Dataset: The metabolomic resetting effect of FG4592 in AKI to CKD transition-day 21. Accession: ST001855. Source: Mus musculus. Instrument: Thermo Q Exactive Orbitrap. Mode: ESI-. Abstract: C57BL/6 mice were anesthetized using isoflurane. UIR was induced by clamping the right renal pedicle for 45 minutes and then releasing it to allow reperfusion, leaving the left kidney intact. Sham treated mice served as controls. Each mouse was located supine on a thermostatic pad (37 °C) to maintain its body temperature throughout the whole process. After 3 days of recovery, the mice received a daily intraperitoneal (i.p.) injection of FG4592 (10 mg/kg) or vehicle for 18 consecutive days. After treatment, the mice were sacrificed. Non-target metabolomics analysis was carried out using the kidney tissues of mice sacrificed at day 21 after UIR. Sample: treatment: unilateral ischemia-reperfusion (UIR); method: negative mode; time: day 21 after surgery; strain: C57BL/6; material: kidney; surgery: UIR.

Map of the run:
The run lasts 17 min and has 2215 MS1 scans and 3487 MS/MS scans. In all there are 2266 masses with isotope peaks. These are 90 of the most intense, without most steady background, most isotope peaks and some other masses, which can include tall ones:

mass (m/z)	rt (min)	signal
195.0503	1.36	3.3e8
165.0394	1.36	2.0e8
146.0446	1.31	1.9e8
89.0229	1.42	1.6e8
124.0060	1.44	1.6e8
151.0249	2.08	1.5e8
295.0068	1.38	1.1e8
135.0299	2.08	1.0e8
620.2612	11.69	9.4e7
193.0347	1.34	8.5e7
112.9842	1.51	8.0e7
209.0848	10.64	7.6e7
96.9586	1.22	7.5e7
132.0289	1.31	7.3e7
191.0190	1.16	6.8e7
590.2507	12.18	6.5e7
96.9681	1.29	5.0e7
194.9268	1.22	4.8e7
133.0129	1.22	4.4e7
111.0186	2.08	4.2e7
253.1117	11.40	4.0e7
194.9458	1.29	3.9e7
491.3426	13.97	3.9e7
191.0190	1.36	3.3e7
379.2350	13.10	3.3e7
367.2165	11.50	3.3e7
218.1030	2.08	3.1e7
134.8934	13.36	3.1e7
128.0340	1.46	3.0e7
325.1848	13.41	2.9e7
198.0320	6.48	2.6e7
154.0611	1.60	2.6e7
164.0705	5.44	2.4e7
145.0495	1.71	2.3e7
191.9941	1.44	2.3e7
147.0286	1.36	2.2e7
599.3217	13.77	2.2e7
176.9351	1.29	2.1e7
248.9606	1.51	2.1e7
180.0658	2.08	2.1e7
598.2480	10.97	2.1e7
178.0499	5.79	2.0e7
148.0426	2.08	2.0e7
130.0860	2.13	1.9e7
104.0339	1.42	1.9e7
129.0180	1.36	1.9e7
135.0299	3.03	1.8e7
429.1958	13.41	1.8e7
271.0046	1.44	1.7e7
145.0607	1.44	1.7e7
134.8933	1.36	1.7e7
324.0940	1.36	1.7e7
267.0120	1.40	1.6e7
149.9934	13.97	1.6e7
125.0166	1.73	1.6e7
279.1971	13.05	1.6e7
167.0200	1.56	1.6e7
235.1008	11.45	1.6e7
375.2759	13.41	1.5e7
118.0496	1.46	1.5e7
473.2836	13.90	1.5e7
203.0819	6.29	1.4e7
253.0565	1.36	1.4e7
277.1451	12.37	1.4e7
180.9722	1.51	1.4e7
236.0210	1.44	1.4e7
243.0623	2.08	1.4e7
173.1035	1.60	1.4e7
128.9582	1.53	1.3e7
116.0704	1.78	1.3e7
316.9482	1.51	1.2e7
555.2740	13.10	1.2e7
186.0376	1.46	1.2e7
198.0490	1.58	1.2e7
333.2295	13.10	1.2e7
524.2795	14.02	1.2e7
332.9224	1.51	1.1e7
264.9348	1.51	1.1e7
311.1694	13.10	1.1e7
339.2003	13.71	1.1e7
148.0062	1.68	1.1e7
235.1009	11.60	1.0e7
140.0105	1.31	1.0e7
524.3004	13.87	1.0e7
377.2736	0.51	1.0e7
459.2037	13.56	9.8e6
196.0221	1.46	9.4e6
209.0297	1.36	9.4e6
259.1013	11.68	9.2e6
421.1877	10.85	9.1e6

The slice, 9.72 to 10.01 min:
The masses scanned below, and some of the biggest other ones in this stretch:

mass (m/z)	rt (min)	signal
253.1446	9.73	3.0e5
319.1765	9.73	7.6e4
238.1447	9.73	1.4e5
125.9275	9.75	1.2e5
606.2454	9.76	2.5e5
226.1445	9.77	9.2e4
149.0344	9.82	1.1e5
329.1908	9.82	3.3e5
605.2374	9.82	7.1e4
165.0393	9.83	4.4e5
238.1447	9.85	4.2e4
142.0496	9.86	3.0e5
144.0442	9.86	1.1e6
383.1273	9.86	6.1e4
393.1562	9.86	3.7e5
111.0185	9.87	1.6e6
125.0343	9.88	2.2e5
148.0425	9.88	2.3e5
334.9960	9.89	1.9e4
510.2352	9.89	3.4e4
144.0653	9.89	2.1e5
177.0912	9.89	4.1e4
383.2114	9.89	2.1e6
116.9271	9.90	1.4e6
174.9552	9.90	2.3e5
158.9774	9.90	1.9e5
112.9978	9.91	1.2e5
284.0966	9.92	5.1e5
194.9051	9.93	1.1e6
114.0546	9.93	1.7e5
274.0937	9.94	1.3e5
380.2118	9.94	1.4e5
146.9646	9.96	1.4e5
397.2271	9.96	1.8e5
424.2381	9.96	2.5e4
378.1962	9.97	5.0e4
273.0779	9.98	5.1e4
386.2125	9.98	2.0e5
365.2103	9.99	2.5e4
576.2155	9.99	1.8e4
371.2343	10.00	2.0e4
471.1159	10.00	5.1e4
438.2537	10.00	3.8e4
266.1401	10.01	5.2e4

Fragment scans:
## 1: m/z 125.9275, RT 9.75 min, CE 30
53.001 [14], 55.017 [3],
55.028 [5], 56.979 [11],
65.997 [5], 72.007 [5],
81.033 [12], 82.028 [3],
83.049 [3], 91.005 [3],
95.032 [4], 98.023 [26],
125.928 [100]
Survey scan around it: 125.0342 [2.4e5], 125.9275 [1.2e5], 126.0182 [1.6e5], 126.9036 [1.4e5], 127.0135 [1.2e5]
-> Formula: undetermined. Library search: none. The spectrum may be mixed.

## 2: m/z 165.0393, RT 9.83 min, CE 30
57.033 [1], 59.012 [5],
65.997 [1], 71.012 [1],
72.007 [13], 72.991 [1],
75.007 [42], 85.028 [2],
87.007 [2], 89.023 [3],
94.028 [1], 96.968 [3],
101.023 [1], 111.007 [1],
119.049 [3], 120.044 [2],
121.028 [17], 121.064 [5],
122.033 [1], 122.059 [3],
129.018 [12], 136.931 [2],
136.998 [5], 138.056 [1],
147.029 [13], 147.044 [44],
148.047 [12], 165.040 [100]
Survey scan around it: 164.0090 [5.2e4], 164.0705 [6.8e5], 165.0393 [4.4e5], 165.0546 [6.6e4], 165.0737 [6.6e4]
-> The ion is C5H9O6-.

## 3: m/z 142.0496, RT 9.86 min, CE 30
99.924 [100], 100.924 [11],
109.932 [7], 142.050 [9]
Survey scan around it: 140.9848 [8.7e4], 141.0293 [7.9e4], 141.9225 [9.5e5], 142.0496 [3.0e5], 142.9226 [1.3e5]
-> Likely inorganic or metal-containing ion. The spectrum may be mixed.

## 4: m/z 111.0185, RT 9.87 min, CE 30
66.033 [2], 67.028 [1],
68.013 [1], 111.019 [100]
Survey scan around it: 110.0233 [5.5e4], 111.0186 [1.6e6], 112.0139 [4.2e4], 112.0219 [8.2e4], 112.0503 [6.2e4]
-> C4H3N2O2-; most likely C4H4N2O2 as [M-H]-. No structure assigned.
Structure candidates for C4H4N2O2 [M-H]-, most likely first:
- Uracil, O=c1cc[nH]c(=O)[nH]1, p=0.38
- 3-oxo-1,2-dihydropyrazole-4-carbaldehyde, O=Cc1c[nH][nH]c1=O, p=0.05
- 3H-imidazole-4-carboxylic acid, O=C(O)c1c[nH]cn1, p=0.04
- Cellocidin, NC(=O)C#CC(N)=O, p=0.03
- 1-oxa-6,7-diazaspiro[2.4]hept-4-en-2-one, O=C1OC12C=CNN2, p=0.03
- none of these, p=0.47
Peak assignments:
- m/z 111.019 C4H3N2O2- precursor
- m/z 68.013 C3H2NO- loss of HNCO
- m/z 67.028 C3H3N2- loss of CO2

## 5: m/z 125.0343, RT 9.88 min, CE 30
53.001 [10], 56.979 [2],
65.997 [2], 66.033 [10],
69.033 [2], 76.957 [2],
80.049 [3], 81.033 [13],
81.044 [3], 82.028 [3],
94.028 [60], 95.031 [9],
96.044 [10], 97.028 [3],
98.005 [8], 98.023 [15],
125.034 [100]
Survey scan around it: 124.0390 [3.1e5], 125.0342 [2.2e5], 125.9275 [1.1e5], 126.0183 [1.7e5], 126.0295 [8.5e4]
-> C5H5N2O2-; most likely C5H6N2O2 as [M-H]-. No structure assigned.

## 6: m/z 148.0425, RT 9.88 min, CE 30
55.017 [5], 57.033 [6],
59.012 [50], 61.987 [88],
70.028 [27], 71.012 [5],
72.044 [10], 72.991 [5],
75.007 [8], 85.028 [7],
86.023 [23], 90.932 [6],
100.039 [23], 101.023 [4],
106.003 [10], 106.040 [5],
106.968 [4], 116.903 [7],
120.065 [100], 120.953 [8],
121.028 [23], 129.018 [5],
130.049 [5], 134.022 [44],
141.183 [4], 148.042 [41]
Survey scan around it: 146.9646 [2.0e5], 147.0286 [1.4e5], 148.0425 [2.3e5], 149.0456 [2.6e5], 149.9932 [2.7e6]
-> Mass differences fit CH4S to 100.039. Low-mass fragments fit 86.023 C3H4NO2-, 72.044 C3H6NO-, 70.028 C3H4NO-, 59.012 C2H3O2-, 57.033 C3H5O-, 55.017 C3H3O-. Formula: undetermined. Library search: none.

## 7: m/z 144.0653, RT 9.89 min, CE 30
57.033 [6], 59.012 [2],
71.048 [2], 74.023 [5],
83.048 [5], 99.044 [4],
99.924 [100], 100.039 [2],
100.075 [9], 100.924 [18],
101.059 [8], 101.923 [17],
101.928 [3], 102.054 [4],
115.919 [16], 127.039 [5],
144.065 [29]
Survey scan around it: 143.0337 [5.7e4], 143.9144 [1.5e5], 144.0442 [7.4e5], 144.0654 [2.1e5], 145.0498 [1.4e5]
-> The ion is C6H10NO3-. The spectrum may be mixed.

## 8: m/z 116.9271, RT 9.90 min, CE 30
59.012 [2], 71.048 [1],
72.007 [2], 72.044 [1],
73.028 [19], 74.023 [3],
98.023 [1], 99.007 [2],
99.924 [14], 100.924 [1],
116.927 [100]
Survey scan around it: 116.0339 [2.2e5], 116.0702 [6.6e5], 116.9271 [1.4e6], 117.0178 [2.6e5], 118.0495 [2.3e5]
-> Formula: undetermined. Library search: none.

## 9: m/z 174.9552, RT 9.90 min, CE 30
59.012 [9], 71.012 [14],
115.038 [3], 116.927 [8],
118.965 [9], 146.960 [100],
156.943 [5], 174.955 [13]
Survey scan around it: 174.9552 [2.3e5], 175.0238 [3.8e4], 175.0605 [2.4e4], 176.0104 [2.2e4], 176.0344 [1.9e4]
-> Likely inorganic or metal-containing ion.

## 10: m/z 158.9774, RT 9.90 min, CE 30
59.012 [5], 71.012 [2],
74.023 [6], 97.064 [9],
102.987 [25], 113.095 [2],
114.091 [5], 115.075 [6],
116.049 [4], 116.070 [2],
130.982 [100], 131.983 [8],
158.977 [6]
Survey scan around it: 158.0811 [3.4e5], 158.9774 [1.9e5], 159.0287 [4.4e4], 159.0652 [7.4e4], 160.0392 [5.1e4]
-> Reads as magnesium adduct ion (MgC3H3O6-). A better scan would help confirm this. The spectrum may be mixed.

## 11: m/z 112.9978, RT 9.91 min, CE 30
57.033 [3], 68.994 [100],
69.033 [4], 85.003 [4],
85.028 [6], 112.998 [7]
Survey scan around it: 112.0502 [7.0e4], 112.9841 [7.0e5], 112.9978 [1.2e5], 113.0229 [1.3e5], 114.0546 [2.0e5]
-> C3HN2O3-; most likely C3H2N2O3 as [M-H]-. No structure assigned. Some main peaks are unassigned, so the spectrum may be mixed. The spectrum may be mixed.

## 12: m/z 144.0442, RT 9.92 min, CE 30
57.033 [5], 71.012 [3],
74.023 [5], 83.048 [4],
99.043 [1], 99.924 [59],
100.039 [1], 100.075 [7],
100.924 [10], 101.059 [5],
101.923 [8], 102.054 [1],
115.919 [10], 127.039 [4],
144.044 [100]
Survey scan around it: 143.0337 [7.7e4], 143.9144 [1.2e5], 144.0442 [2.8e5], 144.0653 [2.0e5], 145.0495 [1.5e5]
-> Formula: undetermined. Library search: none. The spectrum may be mixed.

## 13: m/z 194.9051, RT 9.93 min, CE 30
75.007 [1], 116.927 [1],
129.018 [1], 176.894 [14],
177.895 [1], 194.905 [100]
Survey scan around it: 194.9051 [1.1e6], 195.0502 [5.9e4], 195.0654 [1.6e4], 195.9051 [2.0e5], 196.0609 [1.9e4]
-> Likely inorganic or metal-containing ion.

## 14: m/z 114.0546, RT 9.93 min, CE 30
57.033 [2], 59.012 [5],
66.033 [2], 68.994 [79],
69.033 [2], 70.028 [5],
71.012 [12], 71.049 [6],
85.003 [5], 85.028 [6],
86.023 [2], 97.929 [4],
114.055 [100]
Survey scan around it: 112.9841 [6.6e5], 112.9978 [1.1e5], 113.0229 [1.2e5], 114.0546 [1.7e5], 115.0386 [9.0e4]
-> C5H8NO2-; most likely C5H9NO2 as [M-H]-. No structure assigned.

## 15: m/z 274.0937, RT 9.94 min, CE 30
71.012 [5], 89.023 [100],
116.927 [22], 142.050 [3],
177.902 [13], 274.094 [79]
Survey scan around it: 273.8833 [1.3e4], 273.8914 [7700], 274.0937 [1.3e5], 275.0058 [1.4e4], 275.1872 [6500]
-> Low-mass fragments fit 89.023 C3H5O3-. Often a marker: 89.023 (lactate); isomers are possible. Tentative formulas, best first: C11H16NO7- 0.32. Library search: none.

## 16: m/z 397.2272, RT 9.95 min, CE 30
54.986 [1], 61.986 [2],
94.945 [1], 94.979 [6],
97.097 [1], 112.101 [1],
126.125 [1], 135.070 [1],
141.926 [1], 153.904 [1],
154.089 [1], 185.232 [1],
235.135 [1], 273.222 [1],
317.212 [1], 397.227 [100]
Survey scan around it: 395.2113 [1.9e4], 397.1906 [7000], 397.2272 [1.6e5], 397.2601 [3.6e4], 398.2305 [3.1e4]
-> Tentative formulas, best first: C19H33N4O3S- 0.13. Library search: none.

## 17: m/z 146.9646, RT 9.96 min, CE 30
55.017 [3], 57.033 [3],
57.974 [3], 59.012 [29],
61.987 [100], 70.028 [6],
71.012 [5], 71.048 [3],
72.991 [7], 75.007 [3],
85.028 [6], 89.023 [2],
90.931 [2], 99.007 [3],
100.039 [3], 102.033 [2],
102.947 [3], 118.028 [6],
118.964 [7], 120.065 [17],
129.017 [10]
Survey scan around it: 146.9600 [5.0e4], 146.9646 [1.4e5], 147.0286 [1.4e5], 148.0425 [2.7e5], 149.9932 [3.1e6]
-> Formula: undetermined. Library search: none. The spectrum may be mixed.

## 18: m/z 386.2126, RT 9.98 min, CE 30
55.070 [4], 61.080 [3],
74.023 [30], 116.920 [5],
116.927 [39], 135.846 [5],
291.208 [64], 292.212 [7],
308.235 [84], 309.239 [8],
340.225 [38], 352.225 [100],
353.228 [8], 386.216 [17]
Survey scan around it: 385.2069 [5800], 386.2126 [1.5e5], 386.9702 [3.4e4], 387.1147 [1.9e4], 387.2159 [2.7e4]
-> Mass differences fit H2S to 352.225. Low-mass fragments fit 74.023 C2H4NO2-. Often a marker: 74.023 (glycinate); isomers are possible. Formula: undetermined. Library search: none.

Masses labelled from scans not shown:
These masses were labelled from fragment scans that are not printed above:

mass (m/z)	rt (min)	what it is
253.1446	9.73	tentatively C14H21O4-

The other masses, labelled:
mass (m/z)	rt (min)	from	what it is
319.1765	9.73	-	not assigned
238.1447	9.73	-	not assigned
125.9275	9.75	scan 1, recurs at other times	not assigned (perhaps background, or a peak's tail)
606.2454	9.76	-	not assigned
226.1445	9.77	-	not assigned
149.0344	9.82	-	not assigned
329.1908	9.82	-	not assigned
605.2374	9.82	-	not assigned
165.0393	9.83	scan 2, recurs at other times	probably C5H9O6- (perhaps background, or a peak's tail)
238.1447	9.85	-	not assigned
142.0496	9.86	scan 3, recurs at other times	probably an inorganic or metal-containing ion (perhaps background, or a peak's tail)
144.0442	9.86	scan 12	not assigned
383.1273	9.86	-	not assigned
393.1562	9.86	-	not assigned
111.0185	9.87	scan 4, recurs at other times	probably C4H4N2O2 [M-H]- (perhaps background, or a peak's tail)
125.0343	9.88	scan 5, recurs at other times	probably C5H6N2O2 [M-H]- (perhaps background, or a peak's tail)
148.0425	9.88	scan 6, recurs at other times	not assigned (perhaps background, or a peak's tail)
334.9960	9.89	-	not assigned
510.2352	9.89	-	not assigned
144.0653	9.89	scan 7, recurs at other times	probably C6H10NO3- (the spectrum may be mixed) (perhaps background, or a peak's tail)
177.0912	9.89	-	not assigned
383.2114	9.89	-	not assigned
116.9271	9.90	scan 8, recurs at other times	not assigned (perhaps background, or a peak's tail)
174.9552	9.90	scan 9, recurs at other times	probably an inorganic or metal-containing ion (perhaps background, or a peak's tail)
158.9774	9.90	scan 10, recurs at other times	probably a magnesium adduct ion (perhaps background, or a peak's tail)
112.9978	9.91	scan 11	probably C3H2N2O3 [M-H]- (the spectrum may be mixed)
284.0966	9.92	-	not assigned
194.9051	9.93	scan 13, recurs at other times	probably an inorganic or metal-containing ion (perhaps background, or a peak's tail)
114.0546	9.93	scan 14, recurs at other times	probably C5H9NO2 [M-H]- (perhaps background, or a peak's tail)
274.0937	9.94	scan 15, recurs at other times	not assigned (perhaps background, or a peak's tail)
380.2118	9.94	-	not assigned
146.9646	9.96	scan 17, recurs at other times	not assigned (perhaps background, or a peak's tail)
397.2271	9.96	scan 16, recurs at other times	not assigned (perhaps background, or a peak's tail)
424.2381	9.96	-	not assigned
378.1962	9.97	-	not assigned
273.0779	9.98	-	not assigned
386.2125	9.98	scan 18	not assigned
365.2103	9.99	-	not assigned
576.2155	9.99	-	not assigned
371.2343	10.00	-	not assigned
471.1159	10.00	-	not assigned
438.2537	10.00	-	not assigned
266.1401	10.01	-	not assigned